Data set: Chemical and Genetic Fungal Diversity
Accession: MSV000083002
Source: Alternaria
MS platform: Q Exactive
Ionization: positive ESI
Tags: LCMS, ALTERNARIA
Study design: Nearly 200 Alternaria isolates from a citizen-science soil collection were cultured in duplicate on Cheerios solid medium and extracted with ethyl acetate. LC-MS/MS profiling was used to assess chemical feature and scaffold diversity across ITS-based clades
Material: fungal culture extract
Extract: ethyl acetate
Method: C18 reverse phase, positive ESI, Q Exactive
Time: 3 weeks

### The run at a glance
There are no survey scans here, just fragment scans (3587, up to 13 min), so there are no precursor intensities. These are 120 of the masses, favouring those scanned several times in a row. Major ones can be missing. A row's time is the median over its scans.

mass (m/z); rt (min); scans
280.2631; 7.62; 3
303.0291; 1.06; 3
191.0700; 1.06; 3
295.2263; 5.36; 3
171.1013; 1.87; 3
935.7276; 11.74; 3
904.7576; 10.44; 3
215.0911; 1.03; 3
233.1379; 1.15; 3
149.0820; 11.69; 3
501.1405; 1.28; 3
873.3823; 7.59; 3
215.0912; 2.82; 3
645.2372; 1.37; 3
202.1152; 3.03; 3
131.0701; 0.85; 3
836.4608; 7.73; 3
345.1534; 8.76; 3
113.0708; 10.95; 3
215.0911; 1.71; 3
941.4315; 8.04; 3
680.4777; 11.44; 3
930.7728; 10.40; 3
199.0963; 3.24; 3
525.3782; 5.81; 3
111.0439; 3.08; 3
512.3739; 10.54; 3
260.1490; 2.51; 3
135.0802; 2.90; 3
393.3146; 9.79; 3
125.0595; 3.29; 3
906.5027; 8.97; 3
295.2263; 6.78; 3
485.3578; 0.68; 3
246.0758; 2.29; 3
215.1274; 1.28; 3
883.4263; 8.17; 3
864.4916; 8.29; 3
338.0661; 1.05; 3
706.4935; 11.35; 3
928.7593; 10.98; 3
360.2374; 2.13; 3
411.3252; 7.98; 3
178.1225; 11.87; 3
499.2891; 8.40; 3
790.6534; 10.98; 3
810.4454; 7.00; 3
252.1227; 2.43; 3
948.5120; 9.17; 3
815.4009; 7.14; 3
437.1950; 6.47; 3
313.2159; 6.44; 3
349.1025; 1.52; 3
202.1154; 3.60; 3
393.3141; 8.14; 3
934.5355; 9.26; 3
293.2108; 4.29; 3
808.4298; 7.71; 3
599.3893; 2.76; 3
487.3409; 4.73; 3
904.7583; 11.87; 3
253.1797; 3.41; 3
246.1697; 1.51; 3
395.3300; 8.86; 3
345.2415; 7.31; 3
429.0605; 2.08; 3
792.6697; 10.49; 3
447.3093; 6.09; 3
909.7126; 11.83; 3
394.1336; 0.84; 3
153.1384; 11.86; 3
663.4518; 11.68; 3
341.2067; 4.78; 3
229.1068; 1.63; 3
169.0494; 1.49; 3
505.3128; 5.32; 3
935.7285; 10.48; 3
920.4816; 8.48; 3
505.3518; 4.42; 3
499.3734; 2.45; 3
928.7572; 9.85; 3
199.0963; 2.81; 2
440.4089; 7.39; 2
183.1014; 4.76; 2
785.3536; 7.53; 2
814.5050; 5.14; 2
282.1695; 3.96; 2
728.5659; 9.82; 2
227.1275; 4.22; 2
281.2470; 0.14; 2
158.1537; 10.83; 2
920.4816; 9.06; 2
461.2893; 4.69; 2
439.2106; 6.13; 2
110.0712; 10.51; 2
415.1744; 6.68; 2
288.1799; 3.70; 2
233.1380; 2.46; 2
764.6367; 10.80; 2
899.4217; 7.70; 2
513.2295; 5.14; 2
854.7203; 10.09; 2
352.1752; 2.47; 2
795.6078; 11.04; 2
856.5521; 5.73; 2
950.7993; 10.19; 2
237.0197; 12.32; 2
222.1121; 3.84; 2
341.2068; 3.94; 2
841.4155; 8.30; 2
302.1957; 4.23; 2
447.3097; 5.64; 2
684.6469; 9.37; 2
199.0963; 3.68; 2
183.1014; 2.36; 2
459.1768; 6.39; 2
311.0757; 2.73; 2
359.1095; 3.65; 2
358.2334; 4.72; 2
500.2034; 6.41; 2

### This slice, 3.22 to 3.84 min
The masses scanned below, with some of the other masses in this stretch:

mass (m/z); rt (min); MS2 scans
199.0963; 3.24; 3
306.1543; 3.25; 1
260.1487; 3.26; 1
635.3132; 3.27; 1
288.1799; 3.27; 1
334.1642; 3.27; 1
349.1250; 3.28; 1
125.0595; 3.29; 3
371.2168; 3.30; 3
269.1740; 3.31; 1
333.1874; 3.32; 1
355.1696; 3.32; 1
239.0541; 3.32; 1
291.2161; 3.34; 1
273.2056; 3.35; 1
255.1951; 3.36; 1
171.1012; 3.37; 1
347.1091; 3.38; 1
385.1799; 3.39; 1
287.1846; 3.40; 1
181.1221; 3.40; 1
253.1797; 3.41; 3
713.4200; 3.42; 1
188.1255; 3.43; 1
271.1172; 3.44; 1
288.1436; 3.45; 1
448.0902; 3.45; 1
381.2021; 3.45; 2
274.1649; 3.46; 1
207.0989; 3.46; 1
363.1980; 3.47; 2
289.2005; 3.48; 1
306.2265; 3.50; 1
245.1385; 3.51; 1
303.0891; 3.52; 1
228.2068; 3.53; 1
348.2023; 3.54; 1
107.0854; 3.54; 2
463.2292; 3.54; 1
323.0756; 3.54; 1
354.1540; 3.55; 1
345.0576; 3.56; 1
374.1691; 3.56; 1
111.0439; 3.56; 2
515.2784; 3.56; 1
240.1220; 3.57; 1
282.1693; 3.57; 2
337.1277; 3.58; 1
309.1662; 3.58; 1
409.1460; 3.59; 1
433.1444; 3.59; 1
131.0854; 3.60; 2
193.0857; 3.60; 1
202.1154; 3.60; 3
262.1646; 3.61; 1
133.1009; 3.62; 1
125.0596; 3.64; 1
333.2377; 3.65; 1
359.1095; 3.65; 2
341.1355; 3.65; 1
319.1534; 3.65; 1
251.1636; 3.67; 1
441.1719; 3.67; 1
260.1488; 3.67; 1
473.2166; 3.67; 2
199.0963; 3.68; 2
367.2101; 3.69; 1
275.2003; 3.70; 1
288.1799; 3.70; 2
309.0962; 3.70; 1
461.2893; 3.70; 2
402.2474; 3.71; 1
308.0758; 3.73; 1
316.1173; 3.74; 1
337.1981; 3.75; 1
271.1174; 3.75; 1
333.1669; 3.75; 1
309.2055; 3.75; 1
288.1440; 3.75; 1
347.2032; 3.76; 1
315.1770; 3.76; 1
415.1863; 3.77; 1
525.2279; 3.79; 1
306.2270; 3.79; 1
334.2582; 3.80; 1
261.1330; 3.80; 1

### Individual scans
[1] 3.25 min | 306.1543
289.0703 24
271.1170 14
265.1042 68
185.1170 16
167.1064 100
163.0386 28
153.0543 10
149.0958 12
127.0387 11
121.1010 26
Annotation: The ion is C13H24NO7+.
Peaks:
- 271.1170 C13H19O6+ (H2O + NH3 lost)
- 185.1170 C10H17O3+
- 167.1064 C10H15O2+
- 163.0386 C9H7O3+
- 153.0543 C8H9O3+
- 149.0958 C10H13O+
- 127.0387 C6H7O3+

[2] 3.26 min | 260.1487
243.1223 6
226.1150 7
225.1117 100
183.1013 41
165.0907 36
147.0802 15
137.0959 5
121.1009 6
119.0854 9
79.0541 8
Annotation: The ion is C12H22NO5+. Class: Prenol lipids.
Peaks:
- 243.1223 C12H19O5+ (NH3 lost)
- 225.1117 C12H17O4+ (H2O + NH3 lost)
- 183.1013 C10H15O3+ (C2H7NO2 lost)
- 165.0907 C10H13O2+
- 147.0802 C10H11O+
- 137.0959 C9H13O+
- 119.0854 C9H11+
- 79.0541 C6H7+

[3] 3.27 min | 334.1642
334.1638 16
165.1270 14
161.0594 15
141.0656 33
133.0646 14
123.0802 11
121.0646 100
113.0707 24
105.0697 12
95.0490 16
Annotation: The ion is C18H24NO5+.
Peaks:
- 334.1638 C18H24NO5+ (precursor)
- 165.1270 C11H17O+
- 161.0594 C10H9O2+
- 133.0646 C9H9O+
- 123.0802 C8H11O+
- 121.0646 C8H9O+
- 105.0697 C8H9+
- 95.0490 C6H7O+

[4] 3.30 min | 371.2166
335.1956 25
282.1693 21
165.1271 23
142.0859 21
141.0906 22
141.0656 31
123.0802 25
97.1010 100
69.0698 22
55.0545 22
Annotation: Ion formula probably C18H31N2O6+. This ion alone may not settle the call.
Peaks:
- 335.1956 C18H27N2O4+ (2 H2O lost)
- 282.1693 C15H24NO4+ (C3H7NO2 lost)
- 165.1271 C11H17O+
- 142.0859 C7H12NO2+
- 141.0906 C8H13O2+
- 141.0656 C6H9N2O2+
- 123.0802 C8H11O+
- 97.1010 C7H13+
- 69.0698 C5H9+
- 55.0545 C4H7+

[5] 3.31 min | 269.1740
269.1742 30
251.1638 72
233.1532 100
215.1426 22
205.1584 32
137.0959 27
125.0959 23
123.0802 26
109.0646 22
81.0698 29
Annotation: The ion is C15H25O4+.
Peaks:
- 269.1742 C15H25O4+ (precursor)
- 251.1638 C15H23O3+ (H2O lost)
- 233.1532 C15H21O2+ (2 H2O lost)
- 215.1426 C15H19O+ (3 H2O lost)
- 205.1584 C14H21O+ (CH2O2 + H2O lost)
- 137.0959 C9H13O+
- 125.0959 C8H13O+
- 123.0802 C8H11O+
- 109.0646 C7H9O+
- 81.0698 C6H9+

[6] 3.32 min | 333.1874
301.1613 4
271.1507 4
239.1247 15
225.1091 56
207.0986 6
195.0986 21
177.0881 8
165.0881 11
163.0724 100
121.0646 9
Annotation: C12H25N6O5+; most likely C12H24N6O5 as [M+H]+. No structure assigned.
Peaks:
- 301.1613 C11H21N6O4+ (CH4O lost)
- 239.1247 C9H15N6O2+
- 177.0881 C7H9N6+
- 165.0881 C6H9N6+
- 163.0724 C6H7N6+
- 121.0646 C8H9O+
Ranked candidates for C12H24N6O5 [M+H]+:
- COCN(COC)c1nc(NCO)nc(N(COC)COC)n1: 47%
- COCNc1nc(N(CO)COC)nc(N(COC)COC)n1: 30%
- none of these: 23%

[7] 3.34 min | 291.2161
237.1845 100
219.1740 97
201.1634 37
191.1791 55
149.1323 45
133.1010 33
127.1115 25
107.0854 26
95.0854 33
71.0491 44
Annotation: C15H31O5+; most likely C15H30O5 as [M+H]+. No structure assigned.
Peaks:
- 237.1845 C15H25O2+ (3 H2O lost)
- 219.1740 C15H23O+
- 201.1634 C15H21+
- 191.1791 C14H23+
- 149.1323 C11H17+
- 133.1010 C10H13+
- 127.1115 C8H15O+
- 107.0854 C8H11+
- 95.0854 C7H11+
- 71.0491 C4H7O+

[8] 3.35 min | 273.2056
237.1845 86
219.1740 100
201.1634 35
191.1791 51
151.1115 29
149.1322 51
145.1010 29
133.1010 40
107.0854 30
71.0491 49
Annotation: Appears at about the same time as scan 7, and together they fit one molecule, C15H30O5, as [M+H]+ there and [M+H-H2O]+ here. The ion is then C15H29O4+.
Peaks:
- 237.1845 C15H25O2+ (2 H2O lost)
- 219.1740 C15H23O+ (3 H2O lost)
- 201.1634 C15H21+
- 191.1791 C14H23+
- 149.1322 C11H17+
- 145.1010 C11H13+
- 133.1010 C10H13+
- 107.0854 C8H11+
- 71.0491 C4H7O+

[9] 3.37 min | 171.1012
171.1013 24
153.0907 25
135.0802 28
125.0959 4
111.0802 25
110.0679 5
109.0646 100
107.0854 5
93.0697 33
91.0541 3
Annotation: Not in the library, but it fragments like a known compound (CC=CC(CC(=O)O)CC(=O)O) offset by -1.9793 = +CH2 -O. That gives C9H14O3 ([M+H]+). The scaffold is a hypothesis.
Peaks:
- 171.1013 C9H15O3+ (precursor)
- 153.0907 C9H13O2+ (H2O lost)
- 135.0802 C9H11O+ (2 H2O lost)
- 125.0959 C8H13O+ (CH2O2 lost)
- 111.0802 C7H11O+ (C2H4O2 lost)
- 109.0646 C7H9O+ (C2H6O2 lost)
- 107.0854 C8H11+ (CH2O2 + H2O lost)
- 93.0697 C7H9+ (C2H6O3 lost)
- 91.0541 C7H7+

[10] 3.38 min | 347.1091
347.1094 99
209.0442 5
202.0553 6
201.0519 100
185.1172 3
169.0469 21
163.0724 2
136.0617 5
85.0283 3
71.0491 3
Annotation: C16H20NaO7+; most likely C16H20O7 as [M+Na]+. No structure assigned.
Peaks:
- 347.1094 C16H20NaO7+ (precursor)
- 209.0442 C10H9O5+
- 201.0519 C10H10NaO3+
- 169.0469 C6H10NaO4+

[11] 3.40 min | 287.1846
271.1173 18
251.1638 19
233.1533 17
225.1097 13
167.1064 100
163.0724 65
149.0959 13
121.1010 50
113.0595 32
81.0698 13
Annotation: Ion formula probably C15H27O5+.
Peaks:
- 251.1638 C15H23O3+ (2 H2O lost)
- 233.1533 C15H21O2+ (3 H2O lost)
- 167.1064 C10H15O2+
- 149.0959 C10H13O+
- 113.0595 C6H9O2+
- 81.0698 C6H9+

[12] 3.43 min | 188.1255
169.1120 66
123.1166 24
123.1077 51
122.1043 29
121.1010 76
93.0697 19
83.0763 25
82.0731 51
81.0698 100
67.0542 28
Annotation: No formula scored well. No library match.

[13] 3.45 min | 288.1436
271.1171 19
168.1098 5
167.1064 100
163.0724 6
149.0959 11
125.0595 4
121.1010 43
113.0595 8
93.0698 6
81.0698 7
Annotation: C13H22NO6+; most likely C13H18O6 as [M+NH4]+. No structure assigned.
Peaks:
- 271.1171 C13H19O6+ (NH3 lost)
- 167.1064 C10H15O2+
- 149.0959 C10H13O+
- 125.0595 C7H9O2+
- 113.0595 C6H9O2+
- 93.0698 C7H9+
- 81.0698 C6H9+

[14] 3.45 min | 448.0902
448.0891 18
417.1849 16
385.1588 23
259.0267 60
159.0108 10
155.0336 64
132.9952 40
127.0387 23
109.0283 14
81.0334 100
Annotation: Small ions: 155.0336 C7H7O4+, 127.0387 C6H7O3+, 109.0283 C6H5O2+, 81.0334 C5H5O+. Ranked ion formulas (unconfirmed): C17H22NO11S+, score 0.38. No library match.

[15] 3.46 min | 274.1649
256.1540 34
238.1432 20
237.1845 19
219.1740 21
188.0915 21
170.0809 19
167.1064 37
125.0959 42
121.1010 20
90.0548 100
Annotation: Ion formula probably C13H24NO5+.
Peaks:
- 256.1540 C13H22NO4+ (H2O lost)
- 238.1432 C13H20NO3+ (2 H2O lost)
- 188.0915 C8H14NO4+ (C5H10O lost)
- 170.0809 C8H12NO3+
- 167.1064 C10H15O2+
- 125.0959 C8H13O+
- 90.0548 C3H8NO2+

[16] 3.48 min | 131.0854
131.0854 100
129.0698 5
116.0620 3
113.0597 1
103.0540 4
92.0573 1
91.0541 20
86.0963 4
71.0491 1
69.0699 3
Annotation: The ion is best explained as C10H11+.
Peaks:
- 131.0854 C10H11+ (precursor)
- 116.0620 C9H8+•
- 103.0540 C8H7+ (C2H4 lost)
- 91.0541 C7H7+ (C3H4 lost)

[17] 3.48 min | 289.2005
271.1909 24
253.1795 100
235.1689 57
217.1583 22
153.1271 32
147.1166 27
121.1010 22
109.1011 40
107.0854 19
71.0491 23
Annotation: C15H29O5+; most likely C15H28O5 as [M+H]+. No structure assigned.
Peaks:
- 271.1909 C15H27O4+ (H2O lost)
- 253.1795 C15H25O3+ (2 H2O lost)
- 235.1689 C15H23O2+ (3 H2O lost)
- 217.1583 C15H21O+
- 153.1271 C10H17O+
- 147.1166 C11H15+
- 109.1011 C8H13+
- 107.0854 C8H11+
- 71.0491 C4H7O+

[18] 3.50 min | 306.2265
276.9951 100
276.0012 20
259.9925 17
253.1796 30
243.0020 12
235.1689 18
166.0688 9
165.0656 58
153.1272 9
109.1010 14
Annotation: Appears at about the same time as scan 17, and the two masses fit one molecule, C15H28O5, as [M+H]+ there and [M+NH4]+ here. That would make the ion C15H32NO5+.

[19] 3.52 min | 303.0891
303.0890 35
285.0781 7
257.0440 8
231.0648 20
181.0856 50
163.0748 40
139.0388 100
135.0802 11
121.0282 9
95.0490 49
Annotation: Ion formula probably C13H19O6S+. This ion alone may not settle the call.
Peaks:
- 303.0890 C13H19O6S+ (precursor)
- 285.0781 C13H17O5S+ (H2O lost)
- 231.0648 C13H11O4+
- 181.0856 C10H13O3+
- 163.0748 C10H11O2+
- 139.0388 C7H7O3+
- 135.0802 C9H11O+
- 121.0282 C7H5O2+
- 95.0490 C6H7O+

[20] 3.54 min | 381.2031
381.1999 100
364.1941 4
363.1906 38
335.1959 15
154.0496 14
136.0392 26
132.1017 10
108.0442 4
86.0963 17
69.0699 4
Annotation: Small ions: 154.0496 C7H8NO3+, 132.1017 C6H14NO2+, 108.0442 C6H6NO+, 86.0963 C5H12N+, 69.0699 C5H9+. Often a marker: 86.0963 (leucine or isoleucine immonium); isomers are possible. No formula scored well. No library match.

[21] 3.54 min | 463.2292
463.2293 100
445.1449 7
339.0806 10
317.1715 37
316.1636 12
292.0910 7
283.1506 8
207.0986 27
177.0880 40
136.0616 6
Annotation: Ion formula probably C23H36NaO8+.
Peaks:
- 463.2293 C23H36NaO8+ (precursor)
- 317.1715 C17H26NaO4+
- 316.1636 C17H25NaO4+•
- 292.0910 C13H17NaO6+•
- 283.1506 C13H24NaO5+
- 207.0986 C10H16NaO3+
- 177.0880 C9H14NaO2+

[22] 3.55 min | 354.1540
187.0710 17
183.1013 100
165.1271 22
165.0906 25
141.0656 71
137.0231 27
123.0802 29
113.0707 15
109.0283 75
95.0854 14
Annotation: C17H24NO7+; most likely C17H20O7 as [M+NH4]+. No structure assigned.
Peaks:
- 183.1013 C10H15O3+
- 165.1271 C11H17O+
- 165.0906 C10H13O2+
- 137.0231 C7H5O3+
- 123.0802 C8H11O+
- 109.0283 C6H5O2+
- 95.0854 C7H11+

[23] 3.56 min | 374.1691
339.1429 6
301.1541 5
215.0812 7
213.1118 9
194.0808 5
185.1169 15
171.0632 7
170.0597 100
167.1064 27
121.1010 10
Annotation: Ion formula probably C19H24N3O5+. A better scan would help confirm this.
Peaks:
- 301.1541 C17H21N2O3+ (C2H3NO2 lost)
- 215.0812 C12H11N2O2+
- 213.1118 C11H17O4+
- 194.0808 C10H12NO3+
- 185.1169 C10H17O3+
- 170.0597 C11H8NO+
- 167.1064 C10H15O2+

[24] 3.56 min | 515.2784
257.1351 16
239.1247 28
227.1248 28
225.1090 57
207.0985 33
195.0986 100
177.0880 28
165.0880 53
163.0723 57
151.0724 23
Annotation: No formula scored well. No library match.

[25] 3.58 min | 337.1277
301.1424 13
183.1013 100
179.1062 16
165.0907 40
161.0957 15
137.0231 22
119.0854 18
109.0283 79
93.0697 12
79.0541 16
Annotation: Elutes with scan 22, and together they fit one molecule, C17H20O7, as [M+NH4]+ there and [M+H]+ here. The ion is then C17H21O7+.
Peaks:
- 183.1013 C10H15O3+
- 179.1062 C11H15O2+
- 165.0907 C10H13O2+
- 161.0957 C11H13O+
- 137.0231 C7H5O3+
- 119.0854 C9H11+
- 109.0283 C6H5O2+
- 93.0697 C7H9+
- 79.0541 C6H7+

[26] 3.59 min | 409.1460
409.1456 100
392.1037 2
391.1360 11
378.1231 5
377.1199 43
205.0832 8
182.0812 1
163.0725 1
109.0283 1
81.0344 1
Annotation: The ion is C18H26NaO9+.
Peaks:
- 409.1456 C18H26NaO9+ (precursor)
- 391.1360 C18H24NaO8+ (H2O lost)
- 377.1199 C17H22NaO8+ (CH4O lost)
- 205.0832 C10H14NaO3+

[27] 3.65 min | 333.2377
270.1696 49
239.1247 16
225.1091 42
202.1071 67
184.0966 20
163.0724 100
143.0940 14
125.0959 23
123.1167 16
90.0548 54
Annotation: Ion formula probably C16H33N2O5+. This ion alone may not settle the call.
Peaks:
- 270.1696 C14H24NO4+
- 202.1071 C9H16NO4+
- 125.0959 C8H13O+
- 123.1167 C9H15+
- 90.0548 C3H8NO2+

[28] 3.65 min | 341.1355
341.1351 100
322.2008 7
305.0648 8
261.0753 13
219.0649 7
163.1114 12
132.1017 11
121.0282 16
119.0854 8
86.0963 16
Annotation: Small ions: 163.1114 C11H15O+, 132.1017 C6H14NO2+, 119.0854 C9H11+, 86.0963 C5H12N+. Often a marker: 86.0963 (leucine or isoleucine immonium); isomers are possible. No formula scored well. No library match.

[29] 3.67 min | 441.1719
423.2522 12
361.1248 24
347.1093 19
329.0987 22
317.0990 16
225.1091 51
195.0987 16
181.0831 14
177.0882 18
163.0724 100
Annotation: Ranked ion formulas (unconfirmed): C19H30NaO10+, score 0.26. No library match.

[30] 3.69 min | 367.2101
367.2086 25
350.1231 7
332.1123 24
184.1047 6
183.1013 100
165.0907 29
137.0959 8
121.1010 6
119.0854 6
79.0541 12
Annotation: Ion formula probably C20H31O6+. A better scan would help confirm this.
Peaks:
- 367.2086 C20H31O6+ (precursor)
- 183.1013 C10H15O3+
- 165.0907 C10H13O2+
- 137.0959 C9H13O+
- 119.0854 C9H11+
- 79.0541 C6H7+

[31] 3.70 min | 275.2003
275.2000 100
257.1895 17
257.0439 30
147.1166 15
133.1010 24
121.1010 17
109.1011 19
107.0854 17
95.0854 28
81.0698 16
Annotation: The ion is C18H27O2+.
Peaks:
- 275.2000 C18H27O2+ (precursor)
- 257.1895 C18H25O+ (H2O lost)
- 147.1166 C11H15+
- 133.1010 C10H13+
- 109.1011 C8H13+
- 107.0854 C8H11+
- 95.0854 C7H11+
- 81.0698 C6H9+

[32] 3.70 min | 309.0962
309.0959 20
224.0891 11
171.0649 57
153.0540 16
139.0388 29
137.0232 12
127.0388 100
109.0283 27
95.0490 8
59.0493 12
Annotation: C15H17O7+; most likely C15H16O7 as [M+H]+. No structure assigned.
Peaks:
- 309.0959 C15H17O7+ (precursor)
- 171.0649 C8H11O4+
- 153.0540 C8H9O3+
- 139.0388 C7H7O3+
- 137.0232 C7H5O3+
- 127.0388 C6H7O3+
- 109.0283 C6H5O2+
- 95.0490 C6H7O+
- 59.0493 C3H7O+

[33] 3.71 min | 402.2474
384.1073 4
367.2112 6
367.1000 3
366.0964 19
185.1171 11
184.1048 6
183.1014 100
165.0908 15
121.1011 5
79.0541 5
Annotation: Ion formula probably C20H36NO7+. This ion alone may not settle the call.
Peaks:
- 367.2112 C20H31O6+ (H2O + NH3 lost)
- 185.1171 C10H17O3+
- 183.1014 C10H15O3+
- 165.0908 C10H13O2+
- 79.0541 C6H7+

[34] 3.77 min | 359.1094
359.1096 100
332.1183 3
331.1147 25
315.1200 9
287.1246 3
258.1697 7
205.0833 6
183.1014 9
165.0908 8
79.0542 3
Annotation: C17H20NaO7+; most likely C17H20O7 as [M+Na]+. No structure assigned.
Peaks:
- 359.1096 C17H20NaO7+ (precursor)
- 331.1147 C16H20NaO6+ (CO lost)
- 315.1200 C16H20NaO5+ (CO2 lost)
- 287.1246 C15H20NaO4+ (C2O3 lost)
- 205.0833 C10H14NaO3+
- 183.1014 C10H15O3+
- 165.0908 C10H13O2+
- 79.0542 C6H7+

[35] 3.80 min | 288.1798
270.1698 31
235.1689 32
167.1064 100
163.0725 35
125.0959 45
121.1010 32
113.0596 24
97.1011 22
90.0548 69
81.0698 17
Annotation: C14H26NO5+; most likely C14H25NO5 as [M+H]+. No structure assigned. Class: Carboxylic acids and derivatives.
Peaks:
- 270.1698 C14H24NO4+ (H2O lost)
- 167.1064 C10H15O2+
- 125.0959 C8H13O+
- 113.0596 C6H9O2+
- 97.1011 C7H13+
- 90.0548 C3H8NO2+
- 81.0698 C6H9+

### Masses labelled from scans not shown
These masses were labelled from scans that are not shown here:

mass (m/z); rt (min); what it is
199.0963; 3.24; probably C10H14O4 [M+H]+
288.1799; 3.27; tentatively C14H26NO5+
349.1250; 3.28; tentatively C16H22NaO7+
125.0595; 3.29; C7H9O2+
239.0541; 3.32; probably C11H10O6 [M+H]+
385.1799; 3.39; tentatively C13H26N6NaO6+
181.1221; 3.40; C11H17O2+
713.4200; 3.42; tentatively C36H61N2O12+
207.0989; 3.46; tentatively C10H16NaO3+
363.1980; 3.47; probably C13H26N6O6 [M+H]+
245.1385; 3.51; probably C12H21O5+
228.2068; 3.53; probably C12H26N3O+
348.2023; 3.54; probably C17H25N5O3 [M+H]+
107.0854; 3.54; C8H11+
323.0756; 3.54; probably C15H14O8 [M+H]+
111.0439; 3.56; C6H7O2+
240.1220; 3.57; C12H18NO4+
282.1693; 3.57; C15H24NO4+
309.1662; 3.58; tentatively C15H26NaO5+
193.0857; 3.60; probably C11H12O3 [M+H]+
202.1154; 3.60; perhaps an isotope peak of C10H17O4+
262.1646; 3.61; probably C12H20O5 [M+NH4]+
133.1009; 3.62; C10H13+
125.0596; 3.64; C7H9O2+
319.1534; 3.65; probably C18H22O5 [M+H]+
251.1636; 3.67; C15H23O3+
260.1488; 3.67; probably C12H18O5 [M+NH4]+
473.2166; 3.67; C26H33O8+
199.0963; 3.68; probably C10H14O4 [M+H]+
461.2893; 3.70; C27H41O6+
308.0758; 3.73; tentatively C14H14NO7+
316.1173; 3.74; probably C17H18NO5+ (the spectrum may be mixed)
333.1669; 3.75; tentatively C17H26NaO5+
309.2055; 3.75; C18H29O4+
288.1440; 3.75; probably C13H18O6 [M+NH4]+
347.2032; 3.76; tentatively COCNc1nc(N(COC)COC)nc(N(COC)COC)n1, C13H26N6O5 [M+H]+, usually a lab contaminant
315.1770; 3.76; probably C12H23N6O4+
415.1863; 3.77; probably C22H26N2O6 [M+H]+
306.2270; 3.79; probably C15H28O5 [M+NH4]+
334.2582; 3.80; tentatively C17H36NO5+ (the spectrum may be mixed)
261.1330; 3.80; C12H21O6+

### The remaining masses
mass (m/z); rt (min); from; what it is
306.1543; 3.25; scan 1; C13H24NO7+
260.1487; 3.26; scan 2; C12H22NO5+
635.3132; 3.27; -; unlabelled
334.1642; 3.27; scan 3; C18H24NO5+
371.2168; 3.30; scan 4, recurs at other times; tentatively C18H31N2O6+ (perhaps background, or a peak's tail)
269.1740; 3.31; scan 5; C15H25O4+
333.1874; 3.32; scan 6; probably C12H24N6O5 [M+H]+
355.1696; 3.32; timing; probably [M+Na]+ of the molecule that gives 333.1874 (C12H24N6O5)
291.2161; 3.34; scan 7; probably C15H30O5 [M+H]+
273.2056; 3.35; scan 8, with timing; probably [M+H-H2O]+ of the molecule that gives 291.2161 (C15H30O5)
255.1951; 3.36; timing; probably [M+H-2H2O]+ of the molecule that gives 291.2161 (C15H30O5)
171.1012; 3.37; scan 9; probably C9H14O3 [M+H]+
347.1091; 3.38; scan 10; probably C16H20O7 [M+Na]+
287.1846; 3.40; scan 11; tentatively C15H27O5+
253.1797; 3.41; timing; probably [M+H-2H2O]+ of the molecule that gives 289.2005 (C15H28O5)
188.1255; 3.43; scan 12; unlabelled
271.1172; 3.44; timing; probably [M+H]+ of the molecule that gives 288.1436 (C13H18O6)
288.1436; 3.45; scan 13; probably C13H18O6 [M+NH4]+
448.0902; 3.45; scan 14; unlabelled
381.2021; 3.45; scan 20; unlabelled
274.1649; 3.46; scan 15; tentatively C13H24NO5+
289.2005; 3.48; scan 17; probably C15H28O5 [M+H]+
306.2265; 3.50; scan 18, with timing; probably [M+NH4]+ of the molecule that gives 289.2005 (C15H28O5)
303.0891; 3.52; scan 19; tentatively C13H19O6S+
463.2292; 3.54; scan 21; tentatively C23H36NaO8+
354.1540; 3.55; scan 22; probably C17H20O7 [M+NH4]+
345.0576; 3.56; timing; probably [M+Na]+ of the molecule that gives 323.0756 (C15H14O8)
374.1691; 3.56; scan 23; tentatively C19H24N3O5+
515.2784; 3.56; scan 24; unlabelled
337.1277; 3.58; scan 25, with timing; probably [M+H]+ of the molecule that gives 354.1540 (C17H20O7)
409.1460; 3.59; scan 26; C18H26NaO9+
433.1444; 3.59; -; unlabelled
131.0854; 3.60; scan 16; C10H11+
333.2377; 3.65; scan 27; tentatively C16H33N2O5+
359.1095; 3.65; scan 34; probably C17H20O7 [M+Na]+
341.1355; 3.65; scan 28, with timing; probably [M+Na]+ of the molecule that gives 319.1534 (C18H22O5)
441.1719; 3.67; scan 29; unlabelled
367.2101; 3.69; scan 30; tentatively C20H31O6+
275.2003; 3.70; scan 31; C18H27O2+
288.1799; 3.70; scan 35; probably C14H25NO5 [M+H]+
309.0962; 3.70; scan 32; probably C15H16O7 [M+H]+
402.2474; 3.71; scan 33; tentatively C20H36NO7+
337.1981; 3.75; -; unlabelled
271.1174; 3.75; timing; probably [M+H]+ of the molecule that gives 288.1440 (C13H18O6)
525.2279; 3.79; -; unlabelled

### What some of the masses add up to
- At 3.32 min, 2 masses probably come from one molecule, C12H24N6O5: 333.1874 [M+H]+ and 355.1696 [M+Na]+.
- At 3.34 min, 3 masses probably come from one molecule, C15H30O5: 291.2161 [M+H]+, 273.2056 [M+H-H2O]+ and 255.1951 [M+H-2H2O]+.
- At 3.45 min, 2 masses probably come from one molecule, C13H18O6: 288.1436 [M+NH4]+ and 271.1172 [M+H]+.
- At 3.48 min, 3 masses probably come from one molecule, C15H28O5: 289.2005 [M+H]+, 306.2265 [M+NH4]+ and 253.1797 [M+H-2H2O]+.
- At 3.54 min, 2 masses probably come from one molecule, C15H14O8: 323.0756 [M+H]+ and 345.0576 [M+Na]+.
- At 3.55 min, 2 masses probably come from one molecule, C17H20O7: 354.1540 [M+NH4]+ and 337.1277 [M+H]+.
- At 3.65 min, 2 masses probably come from one molecule, C18H22O5: 319.1534 [M+H]+ and 341.1355 [M+Na]+.
- At 3.75 min, 2 masses probably come from one molecule, C13H18O6: 288.1440 [M+NH4]+ and 271.1174 [M+H]+.